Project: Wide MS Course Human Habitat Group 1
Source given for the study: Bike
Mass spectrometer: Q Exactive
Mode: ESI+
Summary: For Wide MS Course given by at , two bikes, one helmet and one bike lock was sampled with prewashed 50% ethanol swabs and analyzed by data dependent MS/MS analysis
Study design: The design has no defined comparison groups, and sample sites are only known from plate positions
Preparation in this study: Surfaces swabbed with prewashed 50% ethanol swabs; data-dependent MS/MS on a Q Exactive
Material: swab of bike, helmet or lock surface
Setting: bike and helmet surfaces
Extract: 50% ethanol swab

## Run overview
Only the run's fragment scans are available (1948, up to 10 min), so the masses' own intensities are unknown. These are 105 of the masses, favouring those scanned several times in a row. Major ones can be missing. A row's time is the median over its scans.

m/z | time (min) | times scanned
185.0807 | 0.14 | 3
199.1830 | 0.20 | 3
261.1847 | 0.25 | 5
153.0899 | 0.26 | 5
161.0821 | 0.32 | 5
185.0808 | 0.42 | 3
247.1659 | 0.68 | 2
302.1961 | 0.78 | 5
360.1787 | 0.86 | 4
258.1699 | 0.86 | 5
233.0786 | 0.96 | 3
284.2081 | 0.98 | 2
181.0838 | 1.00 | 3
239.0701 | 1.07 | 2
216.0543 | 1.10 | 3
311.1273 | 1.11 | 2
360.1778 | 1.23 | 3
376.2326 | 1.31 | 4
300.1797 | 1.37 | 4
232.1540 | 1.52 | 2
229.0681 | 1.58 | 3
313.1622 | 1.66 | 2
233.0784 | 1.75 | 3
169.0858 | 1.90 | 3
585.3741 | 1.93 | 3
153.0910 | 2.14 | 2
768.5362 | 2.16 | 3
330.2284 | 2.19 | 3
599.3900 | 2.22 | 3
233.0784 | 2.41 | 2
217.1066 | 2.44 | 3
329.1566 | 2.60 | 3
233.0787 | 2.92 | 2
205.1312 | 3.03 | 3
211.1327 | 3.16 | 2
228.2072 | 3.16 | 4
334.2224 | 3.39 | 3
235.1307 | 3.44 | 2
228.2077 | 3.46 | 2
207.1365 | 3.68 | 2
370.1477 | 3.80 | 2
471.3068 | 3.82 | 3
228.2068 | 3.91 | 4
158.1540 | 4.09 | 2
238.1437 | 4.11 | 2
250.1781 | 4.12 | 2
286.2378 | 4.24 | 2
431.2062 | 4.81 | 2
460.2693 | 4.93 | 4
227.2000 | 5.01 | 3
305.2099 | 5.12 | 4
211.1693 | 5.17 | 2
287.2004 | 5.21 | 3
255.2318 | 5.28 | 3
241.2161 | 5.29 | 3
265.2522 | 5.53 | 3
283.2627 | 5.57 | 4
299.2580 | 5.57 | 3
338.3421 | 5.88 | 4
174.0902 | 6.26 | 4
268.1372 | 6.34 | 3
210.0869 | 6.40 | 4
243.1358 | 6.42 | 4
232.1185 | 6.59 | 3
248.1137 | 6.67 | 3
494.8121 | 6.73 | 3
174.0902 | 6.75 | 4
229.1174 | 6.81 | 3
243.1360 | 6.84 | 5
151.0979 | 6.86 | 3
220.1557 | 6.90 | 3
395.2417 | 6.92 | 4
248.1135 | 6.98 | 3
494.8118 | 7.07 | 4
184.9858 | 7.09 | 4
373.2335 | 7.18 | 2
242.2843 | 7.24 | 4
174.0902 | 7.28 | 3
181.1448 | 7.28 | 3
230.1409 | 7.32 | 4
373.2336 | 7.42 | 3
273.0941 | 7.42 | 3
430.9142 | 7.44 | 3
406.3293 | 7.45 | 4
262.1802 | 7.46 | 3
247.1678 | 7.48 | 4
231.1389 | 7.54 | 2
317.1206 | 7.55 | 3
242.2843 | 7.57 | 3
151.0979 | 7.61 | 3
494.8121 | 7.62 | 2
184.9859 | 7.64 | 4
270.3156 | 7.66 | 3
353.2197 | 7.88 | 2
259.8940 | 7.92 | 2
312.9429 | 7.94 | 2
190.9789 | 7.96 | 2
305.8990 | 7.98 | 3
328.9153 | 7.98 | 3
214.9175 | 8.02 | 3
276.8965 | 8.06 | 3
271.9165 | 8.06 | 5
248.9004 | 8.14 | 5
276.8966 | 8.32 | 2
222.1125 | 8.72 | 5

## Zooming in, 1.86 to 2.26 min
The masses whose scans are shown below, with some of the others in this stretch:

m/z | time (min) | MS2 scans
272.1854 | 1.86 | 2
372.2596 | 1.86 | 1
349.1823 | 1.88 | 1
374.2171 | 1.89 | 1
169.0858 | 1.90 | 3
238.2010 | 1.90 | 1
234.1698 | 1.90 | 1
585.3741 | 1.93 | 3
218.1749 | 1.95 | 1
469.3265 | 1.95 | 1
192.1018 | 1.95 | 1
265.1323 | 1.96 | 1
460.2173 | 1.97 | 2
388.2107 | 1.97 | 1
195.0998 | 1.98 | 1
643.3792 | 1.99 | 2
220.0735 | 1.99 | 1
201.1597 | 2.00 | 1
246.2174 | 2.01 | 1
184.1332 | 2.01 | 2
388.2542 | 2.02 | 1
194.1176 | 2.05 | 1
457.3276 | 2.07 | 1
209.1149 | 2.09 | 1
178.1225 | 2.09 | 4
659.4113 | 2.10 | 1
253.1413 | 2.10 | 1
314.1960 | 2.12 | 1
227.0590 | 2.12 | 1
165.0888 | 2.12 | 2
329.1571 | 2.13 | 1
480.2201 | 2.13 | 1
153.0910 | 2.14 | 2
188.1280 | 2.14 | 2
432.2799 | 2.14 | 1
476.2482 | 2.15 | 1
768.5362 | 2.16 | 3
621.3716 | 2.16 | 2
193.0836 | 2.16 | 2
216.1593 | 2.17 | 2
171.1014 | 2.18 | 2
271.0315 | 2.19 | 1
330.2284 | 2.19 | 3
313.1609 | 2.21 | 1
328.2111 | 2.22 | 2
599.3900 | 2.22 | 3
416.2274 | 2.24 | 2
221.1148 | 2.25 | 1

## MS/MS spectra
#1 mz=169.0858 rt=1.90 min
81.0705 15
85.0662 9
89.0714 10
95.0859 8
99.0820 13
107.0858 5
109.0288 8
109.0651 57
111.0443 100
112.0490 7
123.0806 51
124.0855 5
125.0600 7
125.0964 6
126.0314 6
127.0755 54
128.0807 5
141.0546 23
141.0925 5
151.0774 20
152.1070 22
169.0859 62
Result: C9H13O3+; most likely C9H12O3 as [M+H]+. No structure assigned. Estimated probability 0.81.
Peak formulas, by exact mass:
81.0705 C6H9+
95.0859 C7H11+
107.0858 C8H11+
109.0288 C6H5O2+
109.0651 C7H9O+
111.0443 C6H7O2+
123.0806 C8H11O+
125.0600 C7H9O2+
125.0964 C8H13O+
127.0755 C7H11O2+
141.0546 C7H9O3+
169.0859 C9H13O3+ precursor
Possible structures for C9H12O3 [M+H]+ (probability):
3-methyl-2-(3-oxobutyl)-2H-furan-5-one, CC(=O)CCC1OC(=O)C=C1C, p=21%
3,5-dimethyl-5-(2-oxopropyl)furan-2-one, CC(=O)CC1(C)C=C(C)C(=O)O1, p=4%
8-oxaspiro[4.5]decane-7,9-dione, O=C1CC2(CCCC2)CC(=O)O1, p=3%
none of these, p=72%

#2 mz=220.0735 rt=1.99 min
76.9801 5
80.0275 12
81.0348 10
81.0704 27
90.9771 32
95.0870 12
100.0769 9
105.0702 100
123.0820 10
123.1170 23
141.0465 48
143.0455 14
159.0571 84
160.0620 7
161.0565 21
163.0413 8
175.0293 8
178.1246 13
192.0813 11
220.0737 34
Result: Formula candidates: C8H15NO4P+ 0.19. Fragments with one fitting formula: 143.0455 C5H7N2O3+, 105.0702 C8H9+, 81.0704 C6H9+.

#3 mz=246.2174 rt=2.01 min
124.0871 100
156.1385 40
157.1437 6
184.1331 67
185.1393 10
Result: Formula candidates: C12H28N3O2+ 0.12. Fragments with one fitting formula: 156.1385 C9H18NO+.

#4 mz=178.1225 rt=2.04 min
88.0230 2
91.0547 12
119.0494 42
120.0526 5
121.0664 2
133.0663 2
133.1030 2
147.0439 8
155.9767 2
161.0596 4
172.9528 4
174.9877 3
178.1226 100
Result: The ion is C11H16NO+. Estimated probability 1.00.
Peak formulas, by exact mass:
91.0547 C7H7+
119.0494 C8H7O+
178.1226 C11H16NO+ precursor

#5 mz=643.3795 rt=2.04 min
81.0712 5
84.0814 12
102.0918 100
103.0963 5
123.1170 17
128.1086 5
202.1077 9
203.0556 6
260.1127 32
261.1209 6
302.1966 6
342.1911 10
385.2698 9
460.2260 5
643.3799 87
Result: Formula candidates: C32H55N2O11+ 0.22. Fragments with one fitting formula: 123.1170 C9H15+, 102.0918 C5H12NO+, 84.0814 C5H10N+.

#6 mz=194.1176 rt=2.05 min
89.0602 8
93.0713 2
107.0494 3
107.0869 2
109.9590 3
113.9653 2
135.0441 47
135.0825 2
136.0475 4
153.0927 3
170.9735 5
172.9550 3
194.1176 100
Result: The ion is C11H16NO2+. Estimated probability 0.99.
Peak formulas, by exact mass:
107.0494 C7H7O+
135.0441 C8H7O2+
194.1176 C11H16NO2+ precursor

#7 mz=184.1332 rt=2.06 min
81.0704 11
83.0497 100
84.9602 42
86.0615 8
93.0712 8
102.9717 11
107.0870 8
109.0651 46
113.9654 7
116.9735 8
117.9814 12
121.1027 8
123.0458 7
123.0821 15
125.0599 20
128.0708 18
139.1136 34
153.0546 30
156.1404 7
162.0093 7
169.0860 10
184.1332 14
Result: The ion is C10H18NO2+. Estimated probability 0.99.
Peak formulas, by exact mass:
81.0704 C6H9+
83.0497 C5H7O+
109.0651 C7H9O+
125.0599 C7H9O2+
128.0708 C6H10NO2+
184.1332 C10H18NO2+ precursor

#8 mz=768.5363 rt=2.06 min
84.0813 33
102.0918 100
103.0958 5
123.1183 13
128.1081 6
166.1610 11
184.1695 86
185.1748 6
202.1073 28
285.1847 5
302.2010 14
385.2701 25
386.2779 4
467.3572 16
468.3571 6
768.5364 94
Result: Fragments with one fitting formula: 102.0918 C5H12NO+, 84.0813 C5H10N+. Often a marker: 84.0813 (lysine or pipecolate immonium); isomers are possible.

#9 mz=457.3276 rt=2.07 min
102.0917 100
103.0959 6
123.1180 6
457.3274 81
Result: Formula candidates: C24H45N2O6+ 0.17. Fragments with one fitting formula: 102.0917 C5H12NO+.

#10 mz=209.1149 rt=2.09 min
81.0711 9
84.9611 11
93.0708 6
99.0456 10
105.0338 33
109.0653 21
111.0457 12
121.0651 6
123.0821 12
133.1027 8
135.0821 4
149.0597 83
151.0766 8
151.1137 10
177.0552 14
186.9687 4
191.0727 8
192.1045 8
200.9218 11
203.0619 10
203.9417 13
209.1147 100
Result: Best ion formula, uncertain: C10H18NaO3+. This spectrum alone may not be enough to confirm it.

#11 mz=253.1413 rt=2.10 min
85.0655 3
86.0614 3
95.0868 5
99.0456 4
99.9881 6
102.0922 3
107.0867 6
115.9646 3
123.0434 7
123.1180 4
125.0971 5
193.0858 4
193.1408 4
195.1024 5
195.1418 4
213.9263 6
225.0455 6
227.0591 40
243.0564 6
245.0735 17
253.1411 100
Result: Fragments with one fitting formula: 102.0922 C5H12NO+, 85.0655 C5H9O+.

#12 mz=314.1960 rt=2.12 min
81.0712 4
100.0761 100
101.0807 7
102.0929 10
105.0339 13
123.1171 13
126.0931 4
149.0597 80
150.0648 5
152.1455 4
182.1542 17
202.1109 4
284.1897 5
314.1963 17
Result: Best ion formula, uncertain: C16H28NO5+. Estimated probability 0.58.
Peak formulas, by exact mass:
100.0761 C5H10NO+
105.0339 C7H5O+
123.1171 C9H15+
149.0597 C9H9O2+
182.1542 C11H20NO+
314.1963 C16H28NO5+ precursor

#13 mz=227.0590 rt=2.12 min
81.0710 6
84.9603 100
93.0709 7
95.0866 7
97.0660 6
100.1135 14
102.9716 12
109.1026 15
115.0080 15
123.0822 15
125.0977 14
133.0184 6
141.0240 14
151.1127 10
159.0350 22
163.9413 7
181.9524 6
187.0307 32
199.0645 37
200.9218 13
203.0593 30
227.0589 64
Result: Precursor loses CO to 199.0645.

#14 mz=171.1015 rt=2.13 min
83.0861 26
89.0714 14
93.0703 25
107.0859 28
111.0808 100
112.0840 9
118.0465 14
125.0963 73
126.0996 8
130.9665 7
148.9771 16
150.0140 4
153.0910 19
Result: C9H15O3+; most likely C9H14O3 as [M+H]+. No structure assigned. Estimated probability 0.93.
Peak formulas, by exact mass:
83.0861 C6H11+
93.0703 C7H9+
107.0859 C8H11+
111.0808 C7H11O+
125.0963 C8H13O+
153.0910 C9H13O2+

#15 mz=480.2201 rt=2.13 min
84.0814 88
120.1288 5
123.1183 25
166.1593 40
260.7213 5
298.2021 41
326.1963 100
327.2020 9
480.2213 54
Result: Formula candidates: C22H35NNaO9+ 0.43. Fragments with one fitting formula: 166.1593 C11H20N+, 84.0814 C5H10N+. Often a marker: 84.0814 (lysine or pipecolate immonium); isomers are possible.

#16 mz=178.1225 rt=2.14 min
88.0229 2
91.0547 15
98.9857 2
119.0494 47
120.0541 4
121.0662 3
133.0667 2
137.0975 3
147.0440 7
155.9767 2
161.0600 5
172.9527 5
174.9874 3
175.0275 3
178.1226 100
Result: The ion is C11H16NO+. Estimated probability 1.00.
Peak formulas, by exact mass:
91.0547 C7H7+
119.0494 C8H7O+
178.1226 C11H16NO+ precursor

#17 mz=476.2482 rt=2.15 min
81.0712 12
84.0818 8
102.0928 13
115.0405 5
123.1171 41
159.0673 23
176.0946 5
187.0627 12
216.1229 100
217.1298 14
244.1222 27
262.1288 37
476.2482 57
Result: Fragments with one fitting formula: 159.0673 C8H7N4+, 123.1171 C9H15+.

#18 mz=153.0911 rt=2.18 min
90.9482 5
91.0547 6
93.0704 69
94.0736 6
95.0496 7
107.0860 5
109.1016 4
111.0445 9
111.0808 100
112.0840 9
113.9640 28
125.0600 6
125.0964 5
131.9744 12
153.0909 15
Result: Appears at about the same time as scan 14, and together they fit one molecule, C9H14O3, as [M+H]+ there and [M+H-H2O]+ here. That would make the ion C9H13O2+.
Peak formulas, by exact mass:
91.0547 C7H7+
93.0704 C7H9+
95.0496 C6H7O+
107.0860 C8H11+
109.1016 C8H13+
111.0445 C6H7O2+
111.0808 C7H11O+
125.0600 C7H9O2+
125.0964 C8H13O+
153.0909 C9H13O2+ precursor

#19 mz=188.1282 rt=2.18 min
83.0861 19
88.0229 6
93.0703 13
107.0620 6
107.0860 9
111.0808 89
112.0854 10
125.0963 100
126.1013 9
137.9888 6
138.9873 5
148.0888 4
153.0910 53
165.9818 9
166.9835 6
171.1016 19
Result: Elutes with scan 14, and together they fit one molecule, C9H14O3, as [M+H]+ there and [M+NH4]+ here. So this ion is probably C9H18NO3+.
Peak formulas, by exact mass:
83.0861 C6H11+
93.0703 C7H9+
107.0860 C8H11+
111.0808 C7H11O+
125.0963 C8H13O+
153.0910 C9H13O2+
171.1016 C9H15O3+

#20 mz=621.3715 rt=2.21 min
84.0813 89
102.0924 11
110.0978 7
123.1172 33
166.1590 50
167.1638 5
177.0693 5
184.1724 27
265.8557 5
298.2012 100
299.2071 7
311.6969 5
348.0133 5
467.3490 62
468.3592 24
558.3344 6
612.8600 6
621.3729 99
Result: Fragments with one fitting formula: 166.1590 C11H20N+, 123.1172 C9H15+, 84.0813 C5H10N+. Often a marker: 84.0813 (lysine or pipecolate immonium); isomers are possible.

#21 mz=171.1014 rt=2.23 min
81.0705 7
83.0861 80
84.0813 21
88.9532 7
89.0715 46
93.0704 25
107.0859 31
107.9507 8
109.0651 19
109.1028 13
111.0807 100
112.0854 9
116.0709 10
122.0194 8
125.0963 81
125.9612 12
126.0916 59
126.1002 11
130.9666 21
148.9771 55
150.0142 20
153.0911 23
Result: Precursor loses H2O to 153.0911, CH2O2 to 125.0963, C2H4O2 to 111.0807, CH2O2 + H2O to 107.0859. Fragments with one fitting formula: 126.0916 C7H12NO+, 125.0963 C8H13O+, 116.0709 C5H10NO2+, 111.0807 C7H11O+, 109.0651 C7H9O+, 107.0859 C8H11+, 93.0704 C7H9+, 83.0861 C6H11+, 81.0705 C6H9+.

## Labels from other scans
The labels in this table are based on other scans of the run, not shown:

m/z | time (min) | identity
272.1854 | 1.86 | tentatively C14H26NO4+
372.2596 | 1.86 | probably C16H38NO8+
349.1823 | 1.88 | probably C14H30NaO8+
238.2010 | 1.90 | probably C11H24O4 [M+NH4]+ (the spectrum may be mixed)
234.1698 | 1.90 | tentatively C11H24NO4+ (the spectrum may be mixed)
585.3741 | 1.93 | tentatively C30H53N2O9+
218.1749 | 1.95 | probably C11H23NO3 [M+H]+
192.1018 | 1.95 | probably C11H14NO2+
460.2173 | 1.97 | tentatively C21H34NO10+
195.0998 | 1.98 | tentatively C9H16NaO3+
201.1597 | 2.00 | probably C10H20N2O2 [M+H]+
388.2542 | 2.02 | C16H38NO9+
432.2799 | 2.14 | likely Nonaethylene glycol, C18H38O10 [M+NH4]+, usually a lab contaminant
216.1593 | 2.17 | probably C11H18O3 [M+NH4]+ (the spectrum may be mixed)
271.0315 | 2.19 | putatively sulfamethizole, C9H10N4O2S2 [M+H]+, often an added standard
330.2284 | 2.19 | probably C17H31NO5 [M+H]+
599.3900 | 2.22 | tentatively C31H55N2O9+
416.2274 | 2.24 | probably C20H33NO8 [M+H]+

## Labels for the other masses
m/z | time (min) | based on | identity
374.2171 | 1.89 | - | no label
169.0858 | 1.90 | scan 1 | probably C9H12O3 [M+H]+
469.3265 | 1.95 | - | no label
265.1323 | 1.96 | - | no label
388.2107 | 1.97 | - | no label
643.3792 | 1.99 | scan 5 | no label
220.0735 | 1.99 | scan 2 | no label
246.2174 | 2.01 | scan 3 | no label
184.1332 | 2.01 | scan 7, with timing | probably [M+H-NH3]+ of the molecule that gives 201.1597 (C10H20N2O2)
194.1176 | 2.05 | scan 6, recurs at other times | C11H16NO2+ (perhaps background, or a peak's tail)
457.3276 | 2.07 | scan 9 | no label
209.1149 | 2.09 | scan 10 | tentatively C10H18NaO3+
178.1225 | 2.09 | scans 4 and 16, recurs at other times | C11H16NO+ (perhaps background, or a peak's tail)
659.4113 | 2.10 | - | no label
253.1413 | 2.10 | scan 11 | no label
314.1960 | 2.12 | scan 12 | tentatively C16H28NO5+
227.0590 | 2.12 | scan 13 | no label
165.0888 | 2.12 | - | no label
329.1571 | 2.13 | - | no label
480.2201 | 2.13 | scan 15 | no label
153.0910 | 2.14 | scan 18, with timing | probably [M+H-H2O]+ of the molecule that gives 171.1014 (C9H14O3)
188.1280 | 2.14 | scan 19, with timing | probably [M+NH4]+ of the molecule that gives 171.1014 (C9H14O3)
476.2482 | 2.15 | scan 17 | no label
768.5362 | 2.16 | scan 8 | no label
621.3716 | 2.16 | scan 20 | no label
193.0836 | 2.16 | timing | probably [M+Na]+ of the molecule that gives 171.1014 (C9H14O3)
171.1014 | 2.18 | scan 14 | probably C9H14O3 [M+H]+
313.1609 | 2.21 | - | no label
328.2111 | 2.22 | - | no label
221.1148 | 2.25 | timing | probably [M+Na]+ of the molecule that gives 216.1593 (C11H18O3)

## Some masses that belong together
- At 2.00 min, 2 masses probably come from one molecule, C10H20N2O2: 201.1597 [M+H]+ and 184.1332 [M+H-NH3]+.
- At 2.17 min, 2 masses probably come from one molecule, C11H18O3: 216.1593 [M+NH4]+ and 221.1148 [M+Na]+.
- At 2.18 min, 4 masses probably come from one molecule, C9H14O3: 171.1014 [M+H]+, 193.0836 [M+Na]+, 188.1280 [M+NH4]+ and 153.0910 [M+H-H2O]+.